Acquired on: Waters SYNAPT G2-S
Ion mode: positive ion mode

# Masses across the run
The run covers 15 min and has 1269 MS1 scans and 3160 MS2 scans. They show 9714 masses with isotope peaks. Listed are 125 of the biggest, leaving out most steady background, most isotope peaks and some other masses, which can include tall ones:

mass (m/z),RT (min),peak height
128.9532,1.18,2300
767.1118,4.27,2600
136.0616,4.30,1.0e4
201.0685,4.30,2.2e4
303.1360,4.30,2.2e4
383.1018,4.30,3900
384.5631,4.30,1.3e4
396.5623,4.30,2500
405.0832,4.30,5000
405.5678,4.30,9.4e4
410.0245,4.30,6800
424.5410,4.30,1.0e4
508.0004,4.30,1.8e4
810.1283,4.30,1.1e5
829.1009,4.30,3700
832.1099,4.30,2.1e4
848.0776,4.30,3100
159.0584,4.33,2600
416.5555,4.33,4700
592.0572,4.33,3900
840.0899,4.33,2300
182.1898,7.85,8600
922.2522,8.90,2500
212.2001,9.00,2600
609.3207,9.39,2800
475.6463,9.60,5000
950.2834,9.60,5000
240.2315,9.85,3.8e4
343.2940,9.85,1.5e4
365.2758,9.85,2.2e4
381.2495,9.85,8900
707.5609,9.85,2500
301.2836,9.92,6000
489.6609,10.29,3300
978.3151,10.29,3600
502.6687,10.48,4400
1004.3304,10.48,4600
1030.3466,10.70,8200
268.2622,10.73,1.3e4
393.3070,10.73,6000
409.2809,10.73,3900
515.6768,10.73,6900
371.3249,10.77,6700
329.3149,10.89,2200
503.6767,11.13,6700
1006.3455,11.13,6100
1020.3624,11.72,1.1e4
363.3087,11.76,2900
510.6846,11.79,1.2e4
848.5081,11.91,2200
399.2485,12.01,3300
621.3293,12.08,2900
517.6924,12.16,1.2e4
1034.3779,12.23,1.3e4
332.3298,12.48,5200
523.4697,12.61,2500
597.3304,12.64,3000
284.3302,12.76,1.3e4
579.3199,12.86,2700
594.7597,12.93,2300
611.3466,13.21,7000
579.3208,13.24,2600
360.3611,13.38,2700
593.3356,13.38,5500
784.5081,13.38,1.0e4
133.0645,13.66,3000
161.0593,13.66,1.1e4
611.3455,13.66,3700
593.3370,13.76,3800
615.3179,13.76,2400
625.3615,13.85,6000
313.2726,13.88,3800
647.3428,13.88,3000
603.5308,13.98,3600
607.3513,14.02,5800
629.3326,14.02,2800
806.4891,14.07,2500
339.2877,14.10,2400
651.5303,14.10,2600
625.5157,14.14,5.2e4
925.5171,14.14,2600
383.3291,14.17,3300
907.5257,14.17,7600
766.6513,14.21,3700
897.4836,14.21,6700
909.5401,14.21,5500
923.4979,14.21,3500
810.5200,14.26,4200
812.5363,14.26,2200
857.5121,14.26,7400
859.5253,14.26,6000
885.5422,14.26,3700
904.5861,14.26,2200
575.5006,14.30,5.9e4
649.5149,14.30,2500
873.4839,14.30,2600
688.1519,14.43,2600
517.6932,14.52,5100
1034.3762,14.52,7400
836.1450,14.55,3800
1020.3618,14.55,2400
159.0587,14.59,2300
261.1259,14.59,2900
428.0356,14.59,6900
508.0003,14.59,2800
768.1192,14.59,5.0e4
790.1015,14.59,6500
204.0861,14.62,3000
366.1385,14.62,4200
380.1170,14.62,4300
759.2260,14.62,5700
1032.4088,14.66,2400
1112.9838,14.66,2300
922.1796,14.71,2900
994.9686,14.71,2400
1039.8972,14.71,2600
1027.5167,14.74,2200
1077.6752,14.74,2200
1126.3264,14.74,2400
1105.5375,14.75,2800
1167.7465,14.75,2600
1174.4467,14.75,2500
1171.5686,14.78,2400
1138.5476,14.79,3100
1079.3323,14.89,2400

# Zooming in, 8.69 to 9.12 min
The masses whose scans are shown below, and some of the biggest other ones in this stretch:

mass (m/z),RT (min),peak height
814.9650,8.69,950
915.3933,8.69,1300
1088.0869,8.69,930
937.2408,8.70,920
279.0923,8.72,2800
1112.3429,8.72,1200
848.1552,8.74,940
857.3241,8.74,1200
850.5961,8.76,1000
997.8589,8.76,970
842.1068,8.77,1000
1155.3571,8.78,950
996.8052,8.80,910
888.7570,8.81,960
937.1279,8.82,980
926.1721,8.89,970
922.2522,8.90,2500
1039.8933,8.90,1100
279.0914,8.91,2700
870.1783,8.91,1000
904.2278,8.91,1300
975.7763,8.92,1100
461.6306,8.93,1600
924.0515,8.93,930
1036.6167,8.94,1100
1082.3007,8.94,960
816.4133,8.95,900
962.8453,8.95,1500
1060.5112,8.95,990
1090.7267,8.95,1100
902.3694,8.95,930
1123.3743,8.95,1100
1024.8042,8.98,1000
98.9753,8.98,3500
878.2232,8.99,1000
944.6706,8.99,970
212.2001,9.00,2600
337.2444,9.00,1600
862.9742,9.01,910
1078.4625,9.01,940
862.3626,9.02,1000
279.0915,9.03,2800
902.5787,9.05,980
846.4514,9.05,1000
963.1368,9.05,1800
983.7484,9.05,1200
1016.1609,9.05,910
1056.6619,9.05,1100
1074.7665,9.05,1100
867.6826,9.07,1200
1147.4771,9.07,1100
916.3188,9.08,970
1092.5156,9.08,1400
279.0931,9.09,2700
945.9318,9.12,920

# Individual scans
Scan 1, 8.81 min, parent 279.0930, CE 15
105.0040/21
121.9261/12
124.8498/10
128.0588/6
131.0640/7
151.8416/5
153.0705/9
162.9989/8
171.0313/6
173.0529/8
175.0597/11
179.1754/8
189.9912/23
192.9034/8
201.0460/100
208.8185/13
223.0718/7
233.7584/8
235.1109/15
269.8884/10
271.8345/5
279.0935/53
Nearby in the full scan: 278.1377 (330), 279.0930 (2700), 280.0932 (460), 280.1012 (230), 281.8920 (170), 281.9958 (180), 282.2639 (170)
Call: [M+H]+ of C18H15OP; best candidate, uncertain: Triphenylphosphine oxide, O=P(c1ccccc1)(c1ccccc1)c1ccccc1.

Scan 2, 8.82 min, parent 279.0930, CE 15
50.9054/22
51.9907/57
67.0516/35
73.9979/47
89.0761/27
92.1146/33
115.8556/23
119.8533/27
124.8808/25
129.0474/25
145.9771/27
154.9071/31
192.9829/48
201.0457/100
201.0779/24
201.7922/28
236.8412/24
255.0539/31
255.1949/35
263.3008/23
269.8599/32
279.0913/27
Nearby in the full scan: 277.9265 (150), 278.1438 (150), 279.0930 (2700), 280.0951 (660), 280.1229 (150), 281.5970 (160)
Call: Composition C18H16OP+; not identified further. This scan alone may not settle the call. Some main peaks are unassigned, so the spectrum may be mixed.

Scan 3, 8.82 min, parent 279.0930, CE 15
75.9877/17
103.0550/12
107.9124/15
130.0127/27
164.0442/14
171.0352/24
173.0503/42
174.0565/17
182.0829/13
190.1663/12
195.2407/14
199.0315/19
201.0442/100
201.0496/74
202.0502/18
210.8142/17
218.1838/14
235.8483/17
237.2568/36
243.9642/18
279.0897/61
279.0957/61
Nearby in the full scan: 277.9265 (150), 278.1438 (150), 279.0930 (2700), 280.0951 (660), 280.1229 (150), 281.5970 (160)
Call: [M+H]+ of C18H15OP; best candidate, uncertain: Triphenylphosphine oxide, O=P(c1ccccc1)(c1ccccc1)c1ccccc1.

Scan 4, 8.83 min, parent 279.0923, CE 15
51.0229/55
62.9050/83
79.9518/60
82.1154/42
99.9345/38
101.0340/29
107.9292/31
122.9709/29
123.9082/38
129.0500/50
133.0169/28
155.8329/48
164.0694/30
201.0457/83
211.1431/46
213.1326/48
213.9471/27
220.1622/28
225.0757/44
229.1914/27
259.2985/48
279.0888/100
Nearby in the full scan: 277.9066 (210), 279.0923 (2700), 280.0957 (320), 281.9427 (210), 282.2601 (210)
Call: Composition C18H16OP+; not identified further. This scan alone may not settle the call. Some main peaks are unassigned, so the spectrum may be mixed.

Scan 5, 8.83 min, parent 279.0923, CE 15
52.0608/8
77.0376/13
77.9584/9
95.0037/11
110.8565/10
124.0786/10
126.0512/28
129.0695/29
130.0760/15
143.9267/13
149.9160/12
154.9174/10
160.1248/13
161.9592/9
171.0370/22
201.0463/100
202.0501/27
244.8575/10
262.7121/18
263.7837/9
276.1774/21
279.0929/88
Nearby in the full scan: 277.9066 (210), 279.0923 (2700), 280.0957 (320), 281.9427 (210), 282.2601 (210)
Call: [M+H]+ of C18H15OP; best candidate, uncertain: Triphenylphosphine oxide, O=P(c1ccccc1)(c1ccccc1)c1ccccc1.

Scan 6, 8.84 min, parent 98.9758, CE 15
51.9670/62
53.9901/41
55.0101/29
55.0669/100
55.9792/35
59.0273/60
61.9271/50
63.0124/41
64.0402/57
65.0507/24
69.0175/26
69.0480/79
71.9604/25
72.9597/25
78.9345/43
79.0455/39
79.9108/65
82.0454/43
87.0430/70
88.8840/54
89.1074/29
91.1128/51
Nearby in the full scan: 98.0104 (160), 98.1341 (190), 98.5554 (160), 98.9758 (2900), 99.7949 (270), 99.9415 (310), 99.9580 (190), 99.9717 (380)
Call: Not annotated.

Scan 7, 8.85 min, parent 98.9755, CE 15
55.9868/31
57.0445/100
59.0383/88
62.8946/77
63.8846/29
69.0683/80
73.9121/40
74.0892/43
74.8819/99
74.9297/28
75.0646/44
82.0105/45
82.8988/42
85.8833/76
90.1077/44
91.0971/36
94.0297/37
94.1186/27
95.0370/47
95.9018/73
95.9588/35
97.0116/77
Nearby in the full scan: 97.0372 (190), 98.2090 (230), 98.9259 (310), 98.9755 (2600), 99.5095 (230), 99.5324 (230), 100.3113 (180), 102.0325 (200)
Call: Unknown. The spectrum may be mixed.

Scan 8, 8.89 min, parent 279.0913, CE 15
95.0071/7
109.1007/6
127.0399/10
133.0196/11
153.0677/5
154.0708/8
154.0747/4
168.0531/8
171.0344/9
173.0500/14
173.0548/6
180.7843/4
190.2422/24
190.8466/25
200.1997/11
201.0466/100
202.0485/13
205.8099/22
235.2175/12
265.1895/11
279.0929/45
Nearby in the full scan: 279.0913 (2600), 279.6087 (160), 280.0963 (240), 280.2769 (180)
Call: [M+H]+ of C18H15OP; best candidate, uncertain: Triphenylphosphine oxide, O=P(c1ccccc1)(c1ccccc1)c1ccccc1. Confidence 0.62. Likely class: Benzene and substituted derivatives.
Chance of each structure for C18H15OP [M+H]+:
Triphenylphosphine oxide, O=P(c1ccccc1)(c1ccccc1)c1ccccc1: 62%
not listed: 38%
Peaks:
279.0929 = precursor
201.0466 = C12H10OP+

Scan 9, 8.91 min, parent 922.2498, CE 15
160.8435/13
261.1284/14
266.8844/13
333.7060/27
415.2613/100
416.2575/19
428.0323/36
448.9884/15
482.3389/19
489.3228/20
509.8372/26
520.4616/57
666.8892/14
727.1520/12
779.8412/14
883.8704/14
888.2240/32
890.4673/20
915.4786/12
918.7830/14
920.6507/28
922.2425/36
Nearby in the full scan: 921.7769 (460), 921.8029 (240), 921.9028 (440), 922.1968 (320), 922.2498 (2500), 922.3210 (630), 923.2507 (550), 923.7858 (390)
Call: Best ion formula, uncertain: C31H55N7O17P3S+. Confidence 0.52. The spectrum may be mixed.
Chance of each structure for C31H54N7O17P3S [M+H]+:
decanoyl-CoA, CCCCCCCCCC(=O)SCCNC(=O)CCNC(=O)C(O)C(C)(C)COP(=O)(O)OP(=O)(O)OCC1OC(n2cnc3c(N)ncnc32)C(O)C1OP(=O)(O)O: 50%
not listed: 50%

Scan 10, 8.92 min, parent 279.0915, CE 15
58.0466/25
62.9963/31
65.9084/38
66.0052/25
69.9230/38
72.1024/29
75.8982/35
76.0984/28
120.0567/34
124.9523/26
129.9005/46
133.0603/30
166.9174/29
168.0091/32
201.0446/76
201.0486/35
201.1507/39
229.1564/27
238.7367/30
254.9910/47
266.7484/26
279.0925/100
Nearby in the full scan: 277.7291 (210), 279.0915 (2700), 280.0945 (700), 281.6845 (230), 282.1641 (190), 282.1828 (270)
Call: Composition C18H16OP+; not identified further. This scan alone may not settle the call. Some main peaks are unassigned, so the spectrum may be mixed.

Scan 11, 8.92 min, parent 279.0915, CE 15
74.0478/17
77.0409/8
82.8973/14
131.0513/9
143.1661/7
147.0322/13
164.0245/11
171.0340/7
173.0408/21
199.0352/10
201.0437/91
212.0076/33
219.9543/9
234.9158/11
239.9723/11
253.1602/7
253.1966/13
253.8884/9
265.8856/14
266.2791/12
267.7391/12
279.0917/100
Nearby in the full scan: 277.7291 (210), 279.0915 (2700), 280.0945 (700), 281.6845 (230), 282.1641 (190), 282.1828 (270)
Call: [M+H]+ of C18H15OP; best candidate, uncertain: Triphenylphosphine oxide, O=P(c1ccccc1)(c1ccccc1)c1ccccc1.

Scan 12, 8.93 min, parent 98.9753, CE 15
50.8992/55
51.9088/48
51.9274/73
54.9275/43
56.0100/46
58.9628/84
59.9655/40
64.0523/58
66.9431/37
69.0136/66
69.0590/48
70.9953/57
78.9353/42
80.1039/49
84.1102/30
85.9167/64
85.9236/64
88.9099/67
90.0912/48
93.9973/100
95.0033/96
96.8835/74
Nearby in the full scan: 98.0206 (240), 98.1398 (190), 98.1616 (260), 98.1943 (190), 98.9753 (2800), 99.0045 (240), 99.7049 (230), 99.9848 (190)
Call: No annotation. The spectrum may be mixed.

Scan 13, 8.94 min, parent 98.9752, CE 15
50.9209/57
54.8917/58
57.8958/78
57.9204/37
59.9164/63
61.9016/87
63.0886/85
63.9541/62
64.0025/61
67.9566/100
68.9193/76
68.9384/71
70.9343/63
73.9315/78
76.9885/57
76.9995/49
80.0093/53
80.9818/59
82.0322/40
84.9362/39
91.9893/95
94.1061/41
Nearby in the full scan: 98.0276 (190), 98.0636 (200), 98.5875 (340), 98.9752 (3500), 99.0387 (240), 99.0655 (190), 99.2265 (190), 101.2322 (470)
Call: Not annotated. The spectrum may be mixed.

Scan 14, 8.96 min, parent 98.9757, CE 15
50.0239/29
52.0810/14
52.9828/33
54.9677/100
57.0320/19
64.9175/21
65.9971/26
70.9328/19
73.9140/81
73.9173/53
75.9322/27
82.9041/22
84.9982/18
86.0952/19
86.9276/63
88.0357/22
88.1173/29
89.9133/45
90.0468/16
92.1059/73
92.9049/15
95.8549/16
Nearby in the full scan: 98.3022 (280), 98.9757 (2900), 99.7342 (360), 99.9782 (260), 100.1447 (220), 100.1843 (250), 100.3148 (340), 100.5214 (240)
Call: Unassigned. The spectrum may be mixed.

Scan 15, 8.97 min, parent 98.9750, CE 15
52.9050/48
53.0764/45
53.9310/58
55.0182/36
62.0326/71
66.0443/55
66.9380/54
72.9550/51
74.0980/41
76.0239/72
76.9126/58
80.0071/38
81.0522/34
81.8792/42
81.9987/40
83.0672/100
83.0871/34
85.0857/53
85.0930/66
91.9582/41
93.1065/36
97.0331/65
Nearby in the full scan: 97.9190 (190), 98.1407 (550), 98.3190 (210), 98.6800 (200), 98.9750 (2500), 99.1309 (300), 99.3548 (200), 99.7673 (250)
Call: Not annotated. The spectrum may be mixed.

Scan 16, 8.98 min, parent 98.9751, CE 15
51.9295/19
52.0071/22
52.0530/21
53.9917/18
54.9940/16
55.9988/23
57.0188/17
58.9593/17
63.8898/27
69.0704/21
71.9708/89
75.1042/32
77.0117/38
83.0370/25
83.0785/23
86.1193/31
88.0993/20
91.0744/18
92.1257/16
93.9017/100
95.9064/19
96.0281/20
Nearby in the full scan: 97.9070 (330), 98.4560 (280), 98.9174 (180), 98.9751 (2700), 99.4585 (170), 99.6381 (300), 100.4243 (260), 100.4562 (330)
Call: No annotation. The spectrum may be mixed.

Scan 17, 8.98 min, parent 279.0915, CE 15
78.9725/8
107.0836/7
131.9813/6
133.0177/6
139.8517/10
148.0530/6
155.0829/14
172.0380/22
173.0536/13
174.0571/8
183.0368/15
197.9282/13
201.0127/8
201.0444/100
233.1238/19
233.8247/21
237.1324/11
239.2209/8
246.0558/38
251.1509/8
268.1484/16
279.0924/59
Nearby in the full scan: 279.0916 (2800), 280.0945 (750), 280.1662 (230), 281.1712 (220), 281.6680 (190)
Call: [M+H]+ of C18H15OP, probably Triphenylphosphine oxide, O=P(c1ccccc1)(c1ccccc1)c1ccccc1. Confidence 0.85. Likely class: Benzene and substituted derivatives.
Chance of each structure for C18H15OP [M+H]+:
Triphenylphosphine oxide, O=P(c1ccccc1)(c1ccccc1)c1ccccc1: 85%
not listed: 15%
Peaks:
279.0924 = precursor
201.0444 = C12H10OP+ (*P(=O)(c1ccccc1)c1ccccc1)

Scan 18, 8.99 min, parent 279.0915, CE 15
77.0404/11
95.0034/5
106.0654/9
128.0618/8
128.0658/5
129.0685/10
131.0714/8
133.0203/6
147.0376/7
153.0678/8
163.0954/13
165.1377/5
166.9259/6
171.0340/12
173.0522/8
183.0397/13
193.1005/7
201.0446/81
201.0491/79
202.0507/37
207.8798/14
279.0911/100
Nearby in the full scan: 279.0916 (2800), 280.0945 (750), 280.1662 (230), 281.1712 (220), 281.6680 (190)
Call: Composition C18H16OP+; not identified further. This scan alone may not settle the call.

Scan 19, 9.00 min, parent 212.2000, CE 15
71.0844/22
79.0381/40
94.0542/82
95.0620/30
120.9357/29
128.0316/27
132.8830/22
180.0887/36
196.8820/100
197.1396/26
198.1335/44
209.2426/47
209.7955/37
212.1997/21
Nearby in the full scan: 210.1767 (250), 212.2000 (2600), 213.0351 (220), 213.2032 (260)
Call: Unknown.

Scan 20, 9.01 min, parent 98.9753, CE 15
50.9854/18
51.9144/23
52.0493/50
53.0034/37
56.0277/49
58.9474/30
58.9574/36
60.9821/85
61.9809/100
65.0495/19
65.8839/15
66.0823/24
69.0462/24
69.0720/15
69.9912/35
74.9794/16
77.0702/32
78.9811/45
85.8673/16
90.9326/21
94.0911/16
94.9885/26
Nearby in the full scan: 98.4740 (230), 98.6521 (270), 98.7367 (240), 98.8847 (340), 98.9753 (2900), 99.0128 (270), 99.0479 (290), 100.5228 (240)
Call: Unassigned. The spectrum may be mixed.

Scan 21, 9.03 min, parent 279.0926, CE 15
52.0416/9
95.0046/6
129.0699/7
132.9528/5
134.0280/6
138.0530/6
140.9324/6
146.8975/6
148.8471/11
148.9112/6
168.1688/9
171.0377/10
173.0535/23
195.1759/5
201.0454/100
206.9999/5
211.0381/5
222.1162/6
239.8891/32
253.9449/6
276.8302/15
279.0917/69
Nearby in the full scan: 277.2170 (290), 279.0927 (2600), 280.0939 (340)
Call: [M+H]+ of C18H15OP; best candidate, uncertain: Triphenylphosphine oxide, O=P(c1ccccc1)(c1ccccc1)c1ccccc1. Confidence 0.62. Likely class: Benzene and substituted derivatives.
Chance of each structure for C18H15OP [M+H]+:
Triphenylphosphine oxide, O=P(c1ccccc1)(c1ccccc1)c1ccccc1: 62%
not listed: 38%
Peaks:
279.0917 = precursor
201.0454 = C12H10OP+

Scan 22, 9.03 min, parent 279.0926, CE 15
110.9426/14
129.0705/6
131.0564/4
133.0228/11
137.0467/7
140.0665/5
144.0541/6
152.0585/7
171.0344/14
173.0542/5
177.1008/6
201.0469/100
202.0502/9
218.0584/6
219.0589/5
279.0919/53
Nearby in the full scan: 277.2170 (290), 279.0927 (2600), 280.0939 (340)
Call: [M+H]+ of C18H15OP; best candidate, uncertain: Triphenylphosphine oxide, O=P(c1ccccc1)(c1ccccc1)c1ccccc1. Confidence 0.62. Likely class: Benzene and substituted derivatives.
Chance of each structure for C18H15OP [M+H]+:
Triphenylphosphine oxide, O=P(c1ccccc1)(c1ccccc1)c1ccccc1: 62%
not listed: 38%
Peaks:
279.0919 = precursor
201.0469 = C12H10OP+

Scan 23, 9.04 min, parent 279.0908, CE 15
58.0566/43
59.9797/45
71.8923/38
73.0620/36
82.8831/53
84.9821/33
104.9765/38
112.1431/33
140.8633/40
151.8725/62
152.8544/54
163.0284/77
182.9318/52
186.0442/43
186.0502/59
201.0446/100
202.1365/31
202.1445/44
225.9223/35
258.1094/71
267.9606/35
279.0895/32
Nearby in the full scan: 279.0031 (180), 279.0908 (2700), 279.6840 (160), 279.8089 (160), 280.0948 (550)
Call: Composition C18H16OP+; not identified further. This scan alone may not settle the call. Some main peaks are unassigned, so the spectrum may be mixed.

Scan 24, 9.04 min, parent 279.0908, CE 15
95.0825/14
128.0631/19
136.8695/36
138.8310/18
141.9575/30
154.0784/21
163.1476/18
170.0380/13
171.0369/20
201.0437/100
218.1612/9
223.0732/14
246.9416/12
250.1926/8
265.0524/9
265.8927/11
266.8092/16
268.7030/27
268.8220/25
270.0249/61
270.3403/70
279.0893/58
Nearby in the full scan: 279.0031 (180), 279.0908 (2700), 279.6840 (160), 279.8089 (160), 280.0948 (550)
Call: Composition C18H16OP+; not identified further. This scan alone may not settle the call. Some main peaks are unassigned, so the spectrum may be mixed.

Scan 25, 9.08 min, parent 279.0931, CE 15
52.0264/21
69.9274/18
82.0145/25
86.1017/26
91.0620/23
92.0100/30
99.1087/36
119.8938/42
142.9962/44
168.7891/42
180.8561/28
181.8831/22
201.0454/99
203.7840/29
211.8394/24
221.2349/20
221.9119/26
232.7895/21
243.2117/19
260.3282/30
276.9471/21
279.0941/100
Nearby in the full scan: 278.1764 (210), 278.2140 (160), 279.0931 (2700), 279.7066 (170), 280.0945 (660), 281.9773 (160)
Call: Composition C18H16OP+; not identified further. This scan alone may not settle the call. Some main peaks are unassigned, so the spectrum may be mixed.

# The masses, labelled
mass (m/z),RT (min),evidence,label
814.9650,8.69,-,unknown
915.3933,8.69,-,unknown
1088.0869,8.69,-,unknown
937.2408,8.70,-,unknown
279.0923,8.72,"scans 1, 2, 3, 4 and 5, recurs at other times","tentatively Triphenylphosphine oxide, C18H15OP [M+H]+, usually a lab contaminant (perhaps background, or a peak's tail)"
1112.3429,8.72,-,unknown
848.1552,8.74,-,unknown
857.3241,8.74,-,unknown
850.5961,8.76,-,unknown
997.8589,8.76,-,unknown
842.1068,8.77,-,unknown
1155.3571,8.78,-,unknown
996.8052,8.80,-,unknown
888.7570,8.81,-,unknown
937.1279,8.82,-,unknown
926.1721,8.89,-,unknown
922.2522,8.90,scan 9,tentatively C31H55N7O17P3S+ (the spectrum may be mixed)
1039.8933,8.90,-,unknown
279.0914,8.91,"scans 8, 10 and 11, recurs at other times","tentatively Triphenylphosphine oxide, C18H15OP [M+H]+, usually a lab contaminant (perhaps background, or a peak's tail)"
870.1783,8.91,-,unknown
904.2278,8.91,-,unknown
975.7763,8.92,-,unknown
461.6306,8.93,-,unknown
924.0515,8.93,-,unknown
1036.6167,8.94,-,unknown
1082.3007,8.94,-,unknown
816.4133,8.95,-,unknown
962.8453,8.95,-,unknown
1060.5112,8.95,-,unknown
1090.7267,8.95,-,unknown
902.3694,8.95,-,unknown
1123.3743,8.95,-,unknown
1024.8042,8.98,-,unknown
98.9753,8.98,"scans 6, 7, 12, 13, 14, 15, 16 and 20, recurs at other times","unknown (perhaps background, or a peak's tail)"
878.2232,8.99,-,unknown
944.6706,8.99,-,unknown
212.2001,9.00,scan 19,unknown
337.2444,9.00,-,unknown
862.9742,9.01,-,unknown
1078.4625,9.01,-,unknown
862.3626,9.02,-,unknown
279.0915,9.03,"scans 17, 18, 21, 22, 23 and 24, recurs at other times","likely Triphenylphosphine oxide, C18H15OP [M+H]+, usually a lab contaminant (perhaps background, or a peak's tail)"
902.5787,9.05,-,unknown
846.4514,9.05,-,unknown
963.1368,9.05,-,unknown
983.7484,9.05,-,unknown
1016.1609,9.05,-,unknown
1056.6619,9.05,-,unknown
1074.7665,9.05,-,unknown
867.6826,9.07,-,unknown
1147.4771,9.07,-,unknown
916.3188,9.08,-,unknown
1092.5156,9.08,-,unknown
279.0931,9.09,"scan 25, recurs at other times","probably C18H16OP+ (the spectrum may be mixed) (perhaps background, or a peak's tail)"
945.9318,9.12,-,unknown